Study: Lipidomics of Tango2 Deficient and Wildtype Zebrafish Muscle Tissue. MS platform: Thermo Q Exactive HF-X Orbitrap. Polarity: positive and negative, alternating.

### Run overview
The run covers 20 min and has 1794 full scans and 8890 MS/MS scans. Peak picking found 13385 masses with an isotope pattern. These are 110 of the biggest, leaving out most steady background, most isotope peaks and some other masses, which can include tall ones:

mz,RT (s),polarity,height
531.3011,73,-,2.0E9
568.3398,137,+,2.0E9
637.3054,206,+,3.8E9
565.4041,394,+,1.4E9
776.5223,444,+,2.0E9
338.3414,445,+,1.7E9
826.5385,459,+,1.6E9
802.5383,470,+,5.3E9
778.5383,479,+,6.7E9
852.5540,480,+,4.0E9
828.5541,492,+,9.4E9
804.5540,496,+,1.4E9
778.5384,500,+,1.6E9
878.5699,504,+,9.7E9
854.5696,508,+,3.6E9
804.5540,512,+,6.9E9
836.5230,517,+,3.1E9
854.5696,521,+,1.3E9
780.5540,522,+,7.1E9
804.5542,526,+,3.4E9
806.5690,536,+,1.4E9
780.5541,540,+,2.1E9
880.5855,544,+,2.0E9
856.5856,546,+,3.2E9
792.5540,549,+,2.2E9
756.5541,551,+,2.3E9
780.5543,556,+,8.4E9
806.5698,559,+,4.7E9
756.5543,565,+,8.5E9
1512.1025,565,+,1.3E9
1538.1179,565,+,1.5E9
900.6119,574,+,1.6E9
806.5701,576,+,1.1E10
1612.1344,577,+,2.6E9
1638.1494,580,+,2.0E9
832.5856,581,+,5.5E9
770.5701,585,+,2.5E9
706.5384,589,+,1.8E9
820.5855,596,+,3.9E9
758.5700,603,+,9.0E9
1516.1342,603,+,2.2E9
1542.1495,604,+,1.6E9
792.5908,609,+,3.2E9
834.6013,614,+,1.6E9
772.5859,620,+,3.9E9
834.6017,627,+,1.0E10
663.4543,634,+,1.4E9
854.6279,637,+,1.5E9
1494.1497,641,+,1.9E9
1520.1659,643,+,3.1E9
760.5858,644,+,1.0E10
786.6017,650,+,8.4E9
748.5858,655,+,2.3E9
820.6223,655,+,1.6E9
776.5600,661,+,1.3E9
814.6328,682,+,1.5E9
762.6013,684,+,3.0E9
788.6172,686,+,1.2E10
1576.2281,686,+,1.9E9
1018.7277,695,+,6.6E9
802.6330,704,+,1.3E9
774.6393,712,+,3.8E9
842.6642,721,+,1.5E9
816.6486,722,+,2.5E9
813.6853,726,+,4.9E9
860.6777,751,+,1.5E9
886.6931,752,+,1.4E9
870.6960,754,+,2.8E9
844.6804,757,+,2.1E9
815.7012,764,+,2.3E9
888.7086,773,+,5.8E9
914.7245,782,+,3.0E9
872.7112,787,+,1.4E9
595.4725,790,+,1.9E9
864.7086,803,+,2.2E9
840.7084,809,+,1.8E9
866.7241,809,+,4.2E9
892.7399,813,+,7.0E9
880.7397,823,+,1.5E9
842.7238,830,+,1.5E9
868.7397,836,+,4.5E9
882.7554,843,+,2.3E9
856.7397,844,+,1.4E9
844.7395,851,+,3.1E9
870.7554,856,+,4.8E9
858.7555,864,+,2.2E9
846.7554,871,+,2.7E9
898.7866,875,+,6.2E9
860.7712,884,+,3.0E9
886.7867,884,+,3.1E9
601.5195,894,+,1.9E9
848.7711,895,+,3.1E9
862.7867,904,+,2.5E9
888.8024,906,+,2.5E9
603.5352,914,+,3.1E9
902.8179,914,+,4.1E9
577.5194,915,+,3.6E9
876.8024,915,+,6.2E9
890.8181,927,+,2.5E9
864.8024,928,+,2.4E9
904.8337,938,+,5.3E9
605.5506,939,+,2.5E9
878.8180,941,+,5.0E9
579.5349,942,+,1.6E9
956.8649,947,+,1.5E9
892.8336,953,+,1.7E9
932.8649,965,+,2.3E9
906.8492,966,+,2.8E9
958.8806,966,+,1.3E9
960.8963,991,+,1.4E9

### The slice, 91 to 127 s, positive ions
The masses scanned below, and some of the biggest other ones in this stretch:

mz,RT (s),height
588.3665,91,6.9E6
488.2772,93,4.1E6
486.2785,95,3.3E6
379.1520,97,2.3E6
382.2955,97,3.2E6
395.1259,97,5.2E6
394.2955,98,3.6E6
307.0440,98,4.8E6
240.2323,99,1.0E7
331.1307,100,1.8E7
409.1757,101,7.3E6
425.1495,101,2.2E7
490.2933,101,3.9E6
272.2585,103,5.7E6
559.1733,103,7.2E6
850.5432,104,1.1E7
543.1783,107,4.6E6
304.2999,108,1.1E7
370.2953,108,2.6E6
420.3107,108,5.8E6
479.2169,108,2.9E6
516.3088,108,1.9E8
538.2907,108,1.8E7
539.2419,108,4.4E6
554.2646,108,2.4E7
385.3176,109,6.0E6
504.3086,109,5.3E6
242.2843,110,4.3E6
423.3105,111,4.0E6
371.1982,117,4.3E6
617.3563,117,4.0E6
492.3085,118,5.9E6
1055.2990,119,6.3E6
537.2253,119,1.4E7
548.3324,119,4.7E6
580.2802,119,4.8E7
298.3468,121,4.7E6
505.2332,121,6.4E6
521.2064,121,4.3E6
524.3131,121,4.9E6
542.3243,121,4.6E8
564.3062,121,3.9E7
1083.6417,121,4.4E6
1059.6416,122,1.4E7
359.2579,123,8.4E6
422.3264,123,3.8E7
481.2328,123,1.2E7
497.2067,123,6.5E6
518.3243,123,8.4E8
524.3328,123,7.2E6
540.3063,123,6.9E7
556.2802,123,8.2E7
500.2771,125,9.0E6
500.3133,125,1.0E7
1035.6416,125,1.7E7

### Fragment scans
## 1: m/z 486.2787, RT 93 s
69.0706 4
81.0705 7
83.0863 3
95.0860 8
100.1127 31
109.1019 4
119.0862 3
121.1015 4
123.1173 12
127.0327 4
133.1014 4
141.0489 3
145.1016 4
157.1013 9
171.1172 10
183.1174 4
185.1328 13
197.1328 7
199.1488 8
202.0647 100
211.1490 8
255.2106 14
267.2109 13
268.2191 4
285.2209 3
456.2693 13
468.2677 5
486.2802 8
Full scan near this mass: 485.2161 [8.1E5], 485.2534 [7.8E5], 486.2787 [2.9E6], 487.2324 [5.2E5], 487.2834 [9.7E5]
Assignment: Precursor loses CH2O to 456.2693. Fragments with one fitting formula: 171.1172 C13H15+, 157.1013 C12H13+, 123.1173 C9H15+, 100.1127 C6H14N+, 95.0860 C7H11+, 81.0705 C6H9+.

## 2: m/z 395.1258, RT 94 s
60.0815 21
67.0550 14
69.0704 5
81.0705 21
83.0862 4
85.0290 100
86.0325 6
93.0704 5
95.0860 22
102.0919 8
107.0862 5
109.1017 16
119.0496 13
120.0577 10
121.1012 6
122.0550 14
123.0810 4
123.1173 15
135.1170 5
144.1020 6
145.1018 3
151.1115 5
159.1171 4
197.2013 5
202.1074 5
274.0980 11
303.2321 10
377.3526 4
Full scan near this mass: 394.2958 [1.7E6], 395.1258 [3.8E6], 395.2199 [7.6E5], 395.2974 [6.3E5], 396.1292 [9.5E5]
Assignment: Fragments with one fitting formula: 135.1170 C10H15+, 123.1173 C9H15+, 121.1012 C9H13+, 109.1017 C8H13+, 102.0919 C5H12NO+, 95.0860 C7H11+, 85.0290 C4H5O2+, 81.0705 C6H9+, 67.0550 C5H7+, 60.0815 C3H10N+.

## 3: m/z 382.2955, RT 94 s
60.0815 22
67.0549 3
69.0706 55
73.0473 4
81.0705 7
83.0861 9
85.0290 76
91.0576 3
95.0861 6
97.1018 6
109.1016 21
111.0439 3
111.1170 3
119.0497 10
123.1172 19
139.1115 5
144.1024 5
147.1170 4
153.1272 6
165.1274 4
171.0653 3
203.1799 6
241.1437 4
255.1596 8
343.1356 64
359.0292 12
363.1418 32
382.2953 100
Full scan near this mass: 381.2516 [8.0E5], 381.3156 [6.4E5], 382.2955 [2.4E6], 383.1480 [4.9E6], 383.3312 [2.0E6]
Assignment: Composition C22H40NO4+; not identified further. (p = 1.00).
Fragment ions:
60.0815: C3H10N+
67.0549: C5H7+
69.0706: C5H9+
81.0705: C6H9+
83.0861: C6H11+
85.0290: C4H5O2+
95.0861: C7H11+
97.1018: C7H13+
109.1016: C8H13+
111.1170: C8H15+
119.0497: C8H7O+
123.1172: C9H15+
139.1115: C9H15O+
144.1024: C7H14NO2+
147.1170: C11H15+
153.1272: C10H17O+
165.1274: C11H17O+
171.0653: C8H11O4+
203.1799: C15H23+
241.1437: C13H21O4+
255.1596: C14H23O4+
382.2953: C22H40NO4+ precursor

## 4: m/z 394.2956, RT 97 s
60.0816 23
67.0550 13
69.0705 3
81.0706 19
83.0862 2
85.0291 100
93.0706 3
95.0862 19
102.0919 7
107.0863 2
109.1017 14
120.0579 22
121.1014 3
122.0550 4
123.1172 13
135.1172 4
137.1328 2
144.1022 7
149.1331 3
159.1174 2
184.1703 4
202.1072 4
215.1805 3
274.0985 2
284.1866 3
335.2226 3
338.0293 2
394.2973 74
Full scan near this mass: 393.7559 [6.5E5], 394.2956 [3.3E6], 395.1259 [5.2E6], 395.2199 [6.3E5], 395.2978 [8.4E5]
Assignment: Level 3: CAR 16:3 | C23H39NO4 | [M+H]+. The chain is known only by its carbons and double bonds.
Fragment ions:
60.0816: C3H10N+
67.0550: C5H7+
81.0706: C6H9+
85.0291: C4H5O2+
95.0862: C7H11+
102.0919: C5H12NO+
109.1017: C8H13+
120.0579: C8H8O+•
123.1172: C9H15+
135.1172: C10H15+
144.1022: C7H14NO2+
394.2973: C23H40NO4+ precursor

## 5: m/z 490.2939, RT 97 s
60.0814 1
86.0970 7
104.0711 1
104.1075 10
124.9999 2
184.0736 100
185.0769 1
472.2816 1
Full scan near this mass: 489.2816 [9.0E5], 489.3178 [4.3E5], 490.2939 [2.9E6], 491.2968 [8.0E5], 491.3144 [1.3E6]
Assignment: lysophosphatidylcholine; LPC 16:3; C24H44NO7P; [M+H]+. The chain is known only by its carbons and double bonds.
Fragment ions:
86.0970: C5H12N+
104.1075: C5H14NO+
184.0736: C5H15NO4P+

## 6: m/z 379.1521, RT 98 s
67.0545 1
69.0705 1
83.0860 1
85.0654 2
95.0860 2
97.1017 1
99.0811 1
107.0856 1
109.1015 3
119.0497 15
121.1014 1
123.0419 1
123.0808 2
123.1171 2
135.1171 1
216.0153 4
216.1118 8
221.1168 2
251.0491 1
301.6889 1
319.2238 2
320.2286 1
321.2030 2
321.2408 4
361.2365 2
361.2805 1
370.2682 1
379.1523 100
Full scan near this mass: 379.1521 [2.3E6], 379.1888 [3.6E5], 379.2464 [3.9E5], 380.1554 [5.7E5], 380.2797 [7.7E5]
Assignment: Best ion formula, uncertain: C21H24NaO5+. (p = 0.53).
Fragment ions:
67.0545: C5H7+
69.0705: C5H9+
83.0860: C6H11+
85.0654: C5H9O+
95.0860: C7H11+
97.1017: C7H13+
99.0811: C6H11O+
107.0856: C8H11+
109.1015: C8H13+
119.0497: C8H7O+
121.1014: C9H13+
123.0419: C5H8NaO2+
123.0808: C8H11O+
123.1171: C9H15+
135.1171: C10H15+
221.1168: C11H18NaO3+
379.1523: C21H24NaO5+ precursor

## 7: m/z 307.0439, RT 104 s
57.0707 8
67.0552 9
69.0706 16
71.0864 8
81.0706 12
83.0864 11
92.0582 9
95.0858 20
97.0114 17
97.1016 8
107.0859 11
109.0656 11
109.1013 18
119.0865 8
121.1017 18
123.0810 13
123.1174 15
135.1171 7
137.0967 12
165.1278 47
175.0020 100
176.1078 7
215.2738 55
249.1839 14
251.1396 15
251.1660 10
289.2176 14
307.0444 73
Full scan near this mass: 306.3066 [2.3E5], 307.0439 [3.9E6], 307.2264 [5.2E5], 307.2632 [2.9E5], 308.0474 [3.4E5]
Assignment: Precursor loses C5H8O4 to 175.0020. Fragments with one fitting formula: 123.0810 C8H11O+, 109.0656 C7H9O+, 97.1016 C7H13+, 95.0858 C7H11+, 83.0864 C6H11+, 81.0706 C6H9+, 71.0864 C5H11+, 69.0706 C5H9+, 67.0552 C5H7+, 57.0707 C4H9+.

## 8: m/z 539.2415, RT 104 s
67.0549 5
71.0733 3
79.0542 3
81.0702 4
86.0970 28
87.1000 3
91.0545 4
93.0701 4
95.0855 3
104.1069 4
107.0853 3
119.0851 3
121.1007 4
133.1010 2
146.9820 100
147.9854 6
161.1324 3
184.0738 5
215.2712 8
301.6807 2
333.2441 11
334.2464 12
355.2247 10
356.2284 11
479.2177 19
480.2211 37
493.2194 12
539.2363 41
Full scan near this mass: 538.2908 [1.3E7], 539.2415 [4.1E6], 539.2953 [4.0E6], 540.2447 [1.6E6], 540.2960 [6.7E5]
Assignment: Fragments with one fitting formula: 86.0970 C5H12N+, 67.0549 C5H7+. The spectrum may be mixed.

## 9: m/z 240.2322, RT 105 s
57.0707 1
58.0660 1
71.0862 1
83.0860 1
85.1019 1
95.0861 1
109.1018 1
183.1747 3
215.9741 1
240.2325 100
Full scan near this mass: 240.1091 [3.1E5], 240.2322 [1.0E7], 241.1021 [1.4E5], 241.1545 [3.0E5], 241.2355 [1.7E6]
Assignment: Composition C15H30NO+; not identified further. (p = 1.00).
Fragment ions:
57.0707: C4H9+
58.0660: C3H8N+
71.0862: C5H11+
83.0860: C6H11+
85.1019: C6H13+
95.0861: C7H11+
109.1018: C8H13+
183.1747: C12H23O+
240.2325: C15H30NO+ precursor

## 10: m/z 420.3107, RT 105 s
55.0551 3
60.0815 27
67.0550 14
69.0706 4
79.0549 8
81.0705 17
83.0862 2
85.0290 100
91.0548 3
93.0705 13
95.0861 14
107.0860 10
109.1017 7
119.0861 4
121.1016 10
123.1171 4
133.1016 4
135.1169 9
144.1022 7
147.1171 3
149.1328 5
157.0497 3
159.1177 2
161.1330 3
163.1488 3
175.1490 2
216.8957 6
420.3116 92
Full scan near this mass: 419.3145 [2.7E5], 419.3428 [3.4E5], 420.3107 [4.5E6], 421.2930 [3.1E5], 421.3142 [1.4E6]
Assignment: [M+H]+ of CAR 18:4, C25H41NO4 (rule-based lipid annotation).
Fragment ions:
60.0815: C3H10N+
67.0550: C5H7+
79.0549: C6H7+
81.0705: C6H9+
85.0290: C4H5O2+
93.0705: C7H9+
95.0861: C7H11+
107.0860: C8H11+
109.1017: C8H13+
119.0861: C9H11+
121.1016: C9H13+
133.1016: C10H13+
135.1169: C10H15+
144.1022: C7H14NO2+
149.1328: C11H17+
420.3116: C25H42NO4+ precursor

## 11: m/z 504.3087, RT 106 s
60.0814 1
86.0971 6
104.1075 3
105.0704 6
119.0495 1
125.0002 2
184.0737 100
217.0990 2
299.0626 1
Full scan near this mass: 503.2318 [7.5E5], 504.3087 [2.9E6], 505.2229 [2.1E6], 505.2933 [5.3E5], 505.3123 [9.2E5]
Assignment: LPC 17:3, C25H46NO7P, [M+H]+; lysophosphatidylcholine by its class-specific fragments.
Fragment ions:
86.0971: C5H12N+
105.0704: C8H9+
184.0737: C5H15NO4P+

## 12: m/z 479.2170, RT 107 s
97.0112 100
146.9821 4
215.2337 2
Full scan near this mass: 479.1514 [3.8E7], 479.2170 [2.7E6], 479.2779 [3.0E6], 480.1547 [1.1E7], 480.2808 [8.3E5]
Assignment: Best ion formula, uncertain: C23H37NaO7P+. This ion alone may not settle the call. Some main peaks are unassigned, so the spectrum may be mixed. The spectrum may be mixed.

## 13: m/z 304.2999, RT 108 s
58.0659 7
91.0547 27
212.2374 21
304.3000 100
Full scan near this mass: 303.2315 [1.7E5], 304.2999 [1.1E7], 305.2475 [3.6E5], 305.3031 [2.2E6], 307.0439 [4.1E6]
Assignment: [M]+ of C21H38N: Benzododecinium, CCCCCCCCCCCC[N+](C)(C)Cc1ccccc1, or an isomer much like it. (p = 0.97).
Fragment ions:
58.0659: C3H8N+
91.0547: C7H7+
212.2374: C14H30N+
304.3000: C21H38N+ precursor

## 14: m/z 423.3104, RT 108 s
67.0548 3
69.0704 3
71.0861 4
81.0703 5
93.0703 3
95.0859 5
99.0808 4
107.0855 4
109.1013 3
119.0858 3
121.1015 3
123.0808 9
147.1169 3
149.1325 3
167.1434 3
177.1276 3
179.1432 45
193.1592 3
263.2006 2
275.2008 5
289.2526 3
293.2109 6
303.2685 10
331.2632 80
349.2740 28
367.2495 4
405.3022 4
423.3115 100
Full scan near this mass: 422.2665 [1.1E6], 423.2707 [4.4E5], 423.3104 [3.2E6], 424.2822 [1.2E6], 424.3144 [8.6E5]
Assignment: Ion C25H43O5+, likely [M+H]+ of C25H42O5; structure open. (p = 0.82).
Ranked candidates for C25H42O5 [M+H]+:
CCCCCc1oc(C=CCCCCCCCCC(=O)OCC(O)CO)c(C)c1C (in silico), p=0.16
something else, p=0.84
Fragment ions:
69.0704: C5H9+
71.0861: C5H11+
81.0703: C6H9+
95.0859: C7H11+
99.0808: C6H11O+
107.0855: C8H11+
109.1013: C8H13+
123.0808: C8H11O+
149.1325: C11H17+
179.1432: C12H19O+
275.2008: C18H27O2+
303.2685: C21H35O+
349.2740: C22H37O3+
367.2495: C21H35O5+
405.3022: C25H41O4+
423.3115: C25H43O5+ precursor

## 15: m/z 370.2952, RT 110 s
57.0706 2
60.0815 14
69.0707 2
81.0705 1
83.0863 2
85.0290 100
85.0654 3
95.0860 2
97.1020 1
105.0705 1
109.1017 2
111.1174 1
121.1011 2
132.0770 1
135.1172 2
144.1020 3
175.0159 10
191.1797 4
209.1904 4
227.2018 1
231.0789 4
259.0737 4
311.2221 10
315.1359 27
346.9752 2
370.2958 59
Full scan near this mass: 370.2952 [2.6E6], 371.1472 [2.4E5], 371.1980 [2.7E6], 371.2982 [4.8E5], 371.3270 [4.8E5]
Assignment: Level 3: CAR 14:1 | C21H39NO4 | [M+H]+. The chain is known only by its carbons and double bonds.
Fragment ions:
60.0815: C3H10N+
85.0290: C4H5O2+
191.1797: C14H23+
209.1904: C14H25O+
311.2221: C18H31O4+
370.2958: C21H40NO4+ precursor

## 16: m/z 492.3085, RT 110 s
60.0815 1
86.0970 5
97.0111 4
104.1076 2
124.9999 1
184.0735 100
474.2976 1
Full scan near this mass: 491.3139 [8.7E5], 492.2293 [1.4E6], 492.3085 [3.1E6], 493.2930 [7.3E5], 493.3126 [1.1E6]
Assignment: Lipid: LPC 16:2 (C24H46NO7P, [M+H]+). The chain is known only by its carbons and double bonds.
Fragment ions:
86.0970: C5H12N+
184.0735: C5H15NO4P+

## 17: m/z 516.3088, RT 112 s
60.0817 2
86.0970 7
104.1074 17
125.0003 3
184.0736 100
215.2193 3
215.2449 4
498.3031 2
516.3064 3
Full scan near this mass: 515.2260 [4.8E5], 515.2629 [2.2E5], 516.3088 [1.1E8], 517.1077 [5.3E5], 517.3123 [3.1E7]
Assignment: Level 3: LPC 18:4 | C26H46NO7P | [M+H]+. The chain is known only by its carbons and double bonds.
Fragment ions:
86.0970: C5H12N+
104.1074: C5H14NO+
184.0736: C5H15NO4P+
516.3064: C26H47NO7P+ precursor

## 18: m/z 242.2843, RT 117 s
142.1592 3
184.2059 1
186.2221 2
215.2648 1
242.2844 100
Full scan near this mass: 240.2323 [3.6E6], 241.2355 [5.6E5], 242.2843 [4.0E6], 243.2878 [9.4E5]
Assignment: C16H36N, seen as [M]+; assigned to Tetrabutylammonium, CCCC[N+](CCCC)(CCCC)CCCC. (p = 0.92).
Ranked candidates for C16H36N [M]+:
Tetrabutylammonium, CCCC[N+](CCCC)(CCCC)CCCC, p=0.92
something else, p=0.08
Fragment ions:
142.1592: C9H20N+
184.2059: C12H26N+
186.2221: C12H28N+
242.2844: C16H36N+ precursor

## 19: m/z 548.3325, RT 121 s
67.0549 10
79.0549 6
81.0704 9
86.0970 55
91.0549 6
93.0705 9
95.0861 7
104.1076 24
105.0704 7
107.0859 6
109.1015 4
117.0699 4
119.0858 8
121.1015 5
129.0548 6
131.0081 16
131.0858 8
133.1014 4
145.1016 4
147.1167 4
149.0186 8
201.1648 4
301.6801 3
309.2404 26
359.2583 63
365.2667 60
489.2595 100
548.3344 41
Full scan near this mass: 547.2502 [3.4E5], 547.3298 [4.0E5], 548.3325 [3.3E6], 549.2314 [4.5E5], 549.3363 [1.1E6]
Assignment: Precursor loses C3H9N to 489.2595. Fragments with one fitting formula: 131.0858 C10H11+, 121.1015 C9H13+, 119.0858 C9H11+, 107.0859 C8H11+, 105.0704 C8H9+, 104.1076 C5H14NO+, 95.0861 C7H11+, 93.0705 C7H9+, 91.0549 C7H7+, 86.0970 C5H12N+, 81.0704 C6H9+, 79.0549 C6H7+, 67.0549 C5H7+.

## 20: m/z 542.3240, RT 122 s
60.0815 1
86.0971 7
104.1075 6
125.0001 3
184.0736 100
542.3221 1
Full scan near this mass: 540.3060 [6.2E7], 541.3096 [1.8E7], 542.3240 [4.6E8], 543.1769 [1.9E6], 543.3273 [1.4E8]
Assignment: Fragments are those of a lysophosphatidylcholine. Mass fits LPC 20:5, C28H48NO7P, as [M+H]+.
Fragment ions:
86.0971: C5H12N+
104.1075: C5H14NO+
184.0736: C5H15NO4P+
542.3221: C28H49NO7P+ precursor

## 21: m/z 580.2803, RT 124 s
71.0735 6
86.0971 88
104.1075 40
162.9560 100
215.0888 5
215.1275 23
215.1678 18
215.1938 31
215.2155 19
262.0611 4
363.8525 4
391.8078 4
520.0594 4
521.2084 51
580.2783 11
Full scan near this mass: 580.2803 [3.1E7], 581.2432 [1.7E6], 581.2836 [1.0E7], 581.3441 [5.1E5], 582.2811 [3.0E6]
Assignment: Appears at about the same time as scan 20, and together they fit one molecule, C28H48NO7P, as [M+H]+ there and [M+K]+ here. Tentatively the lipid LPC 20:5 (C28H48NO7P, [M+K]+). (p = 0.53).
Fragment ions:
86.0971: C5H12N+
104.1075: C5H14NO+
162.9560: C2H5KO4P+
215.1678: C15H21N+•
521.2084: C25H39KO7P+
580.2783: C28H48KNO7P+ precursor

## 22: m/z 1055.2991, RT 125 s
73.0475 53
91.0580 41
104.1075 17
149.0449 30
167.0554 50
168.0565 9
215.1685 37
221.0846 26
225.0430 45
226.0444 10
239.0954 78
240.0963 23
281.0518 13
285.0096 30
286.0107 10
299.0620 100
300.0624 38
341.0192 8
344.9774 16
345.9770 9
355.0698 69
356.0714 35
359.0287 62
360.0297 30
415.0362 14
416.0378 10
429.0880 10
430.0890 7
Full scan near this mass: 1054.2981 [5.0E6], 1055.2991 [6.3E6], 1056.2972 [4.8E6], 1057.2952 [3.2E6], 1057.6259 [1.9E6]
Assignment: Fragments with one fitting formula: 104.1075 C5H14NO+.

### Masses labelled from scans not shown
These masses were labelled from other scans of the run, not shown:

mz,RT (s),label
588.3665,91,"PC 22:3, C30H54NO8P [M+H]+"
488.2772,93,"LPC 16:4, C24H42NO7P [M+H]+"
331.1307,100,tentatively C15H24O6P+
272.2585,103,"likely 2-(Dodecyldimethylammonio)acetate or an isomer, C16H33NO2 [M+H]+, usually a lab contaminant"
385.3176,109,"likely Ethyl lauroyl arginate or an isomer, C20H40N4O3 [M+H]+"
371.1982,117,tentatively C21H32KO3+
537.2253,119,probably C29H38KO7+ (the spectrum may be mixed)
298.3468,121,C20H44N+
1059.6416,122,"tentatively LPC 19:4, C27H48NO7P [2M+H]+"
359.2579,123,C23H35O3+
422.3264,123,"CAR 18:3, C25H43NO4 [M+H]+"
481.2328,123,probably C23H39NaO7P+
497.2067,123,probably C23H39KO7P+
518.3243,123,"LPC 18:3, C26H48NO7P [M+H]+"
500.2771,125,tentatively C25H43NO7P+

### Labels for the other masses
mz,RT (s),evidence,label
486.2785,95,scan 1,not assigned
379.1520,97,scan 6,tentatively C21H24NaO5+
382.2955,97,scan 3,C22H40NO4+
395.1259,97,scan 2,not assigned
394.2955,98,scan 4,"CAR 16:3, C23H39NO4 [M+H]+"
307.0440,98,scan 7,not assigned
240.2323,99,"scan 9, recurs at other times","C15H30NO+ (perhaps background, or a peak's tail)"
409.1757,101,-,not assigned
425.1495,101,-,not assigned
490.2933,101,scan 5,"LPC 16:3, C24H44NO7P [M+H]+"
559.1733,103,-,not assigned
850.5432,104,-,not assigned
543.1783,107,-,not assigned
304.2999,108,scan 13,"Benzododecinium or an isomer, C21H38N [M]+, usually a lab contaminant"
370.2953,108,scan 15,"CAR 14:1, C21H39NO4 [M+H]+"
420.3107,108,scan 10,"CAR 18:4, C25H41NO4 [M+H]+"
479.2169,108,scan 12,tentatively C23H37NaO7P+ (the spectrum may be mixed)
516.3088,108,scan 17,"LPC 18:4, C26H46NO7P [M+H]+"
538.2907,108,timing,probably [M+Na]+ of the molecule that gives 516.3088 (LPC 18:4)
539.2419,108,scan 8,not assigned
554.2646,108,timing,probably [M+K]+ of the molecule that gives 516.3088 (LPC 18:4)
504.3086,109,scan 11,"LPC 17:3, C25H46NO7P [M+H]+"
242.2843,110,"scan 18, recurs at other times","Tetrabutylammonium, C16H36N [M]+, usually a lab contaminant (perhaps background, or a peak's tail)"
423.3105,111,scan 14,probably C25H42O5 [M+H]+
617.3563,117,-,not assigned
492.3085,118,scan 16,"LPC 16:2, C24H46NO7P [M+H]+"
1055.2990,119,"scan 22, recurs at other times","not assigned (perhaps background, or a peak's tail)"
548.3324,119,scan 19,not assigned
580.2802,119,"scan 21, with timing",probably [M+K]+ of the molecule that gives 542.3243 (LPC 20:5)
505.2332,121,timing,probably [M+Na]+ of the molecule that gives 500.2771 (tentatively C25H39O7P)
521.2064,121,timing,probably [M+K]+ of the molecule that gives 500.2771 (tentatively C25H39O7P)
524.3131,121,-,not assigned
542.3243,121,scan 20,"LPC 20:5, C28H48NO7P [M+H]+"
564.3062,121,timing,probably [M+Na]+ of the molecule that gives 542.3243 (LPC 20:5)
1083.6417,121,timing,probably [2M+H]+ of the molecule that gives 542.3243 (LPC 20:5)
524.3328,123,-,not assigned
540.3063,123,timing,probably [M+Na]+ of the molecule that gives 518.3243 (LPC 18:3)
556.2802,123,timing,probably [M+K]+ of the molecule that gives 518.3243 (LPC 18:3)
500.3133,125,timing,probably [M+H-H2O]+ of the molecule that gives 518.3243 (LPC 18:3)
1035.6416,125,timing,probably [2M+H]+ of the molecule that gives 518.3243 (LPC 18:3)

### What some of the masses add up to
- At 108 s, 3 masses probably come from one molecule, LPC 18:4 (C26H46NO7P): 516.3088 [M+H]+, 538.2907 [M+Na]+ and 554.2646 [M+K]+.
- At 121 s, 4 masses probably come from one molecule, LPC 20:5 (C28H48NO7P): 542.3243 [M+H]+, 564.3062 [M+Na]+, 580.2802 [M+K]+ and 1083.6417 [2M+H]+.
- At 123 s, 5 masses probably come from one molecule, LPC 18:3 (C26H48NO7P): 518.3243 [M+H]+, 540.3063 [M+Na]+, 556.2802 [M+K]+, 500.3133 [M+H-H2O]+ and 1035.6416 [2M+H]+.
- At 125 s, 3 masses probably come from one molecule, C25H39O7P: 500.2771 [M+NH4]+, 505.2332 [M+Na]+ and 521.2064 [M+K]+.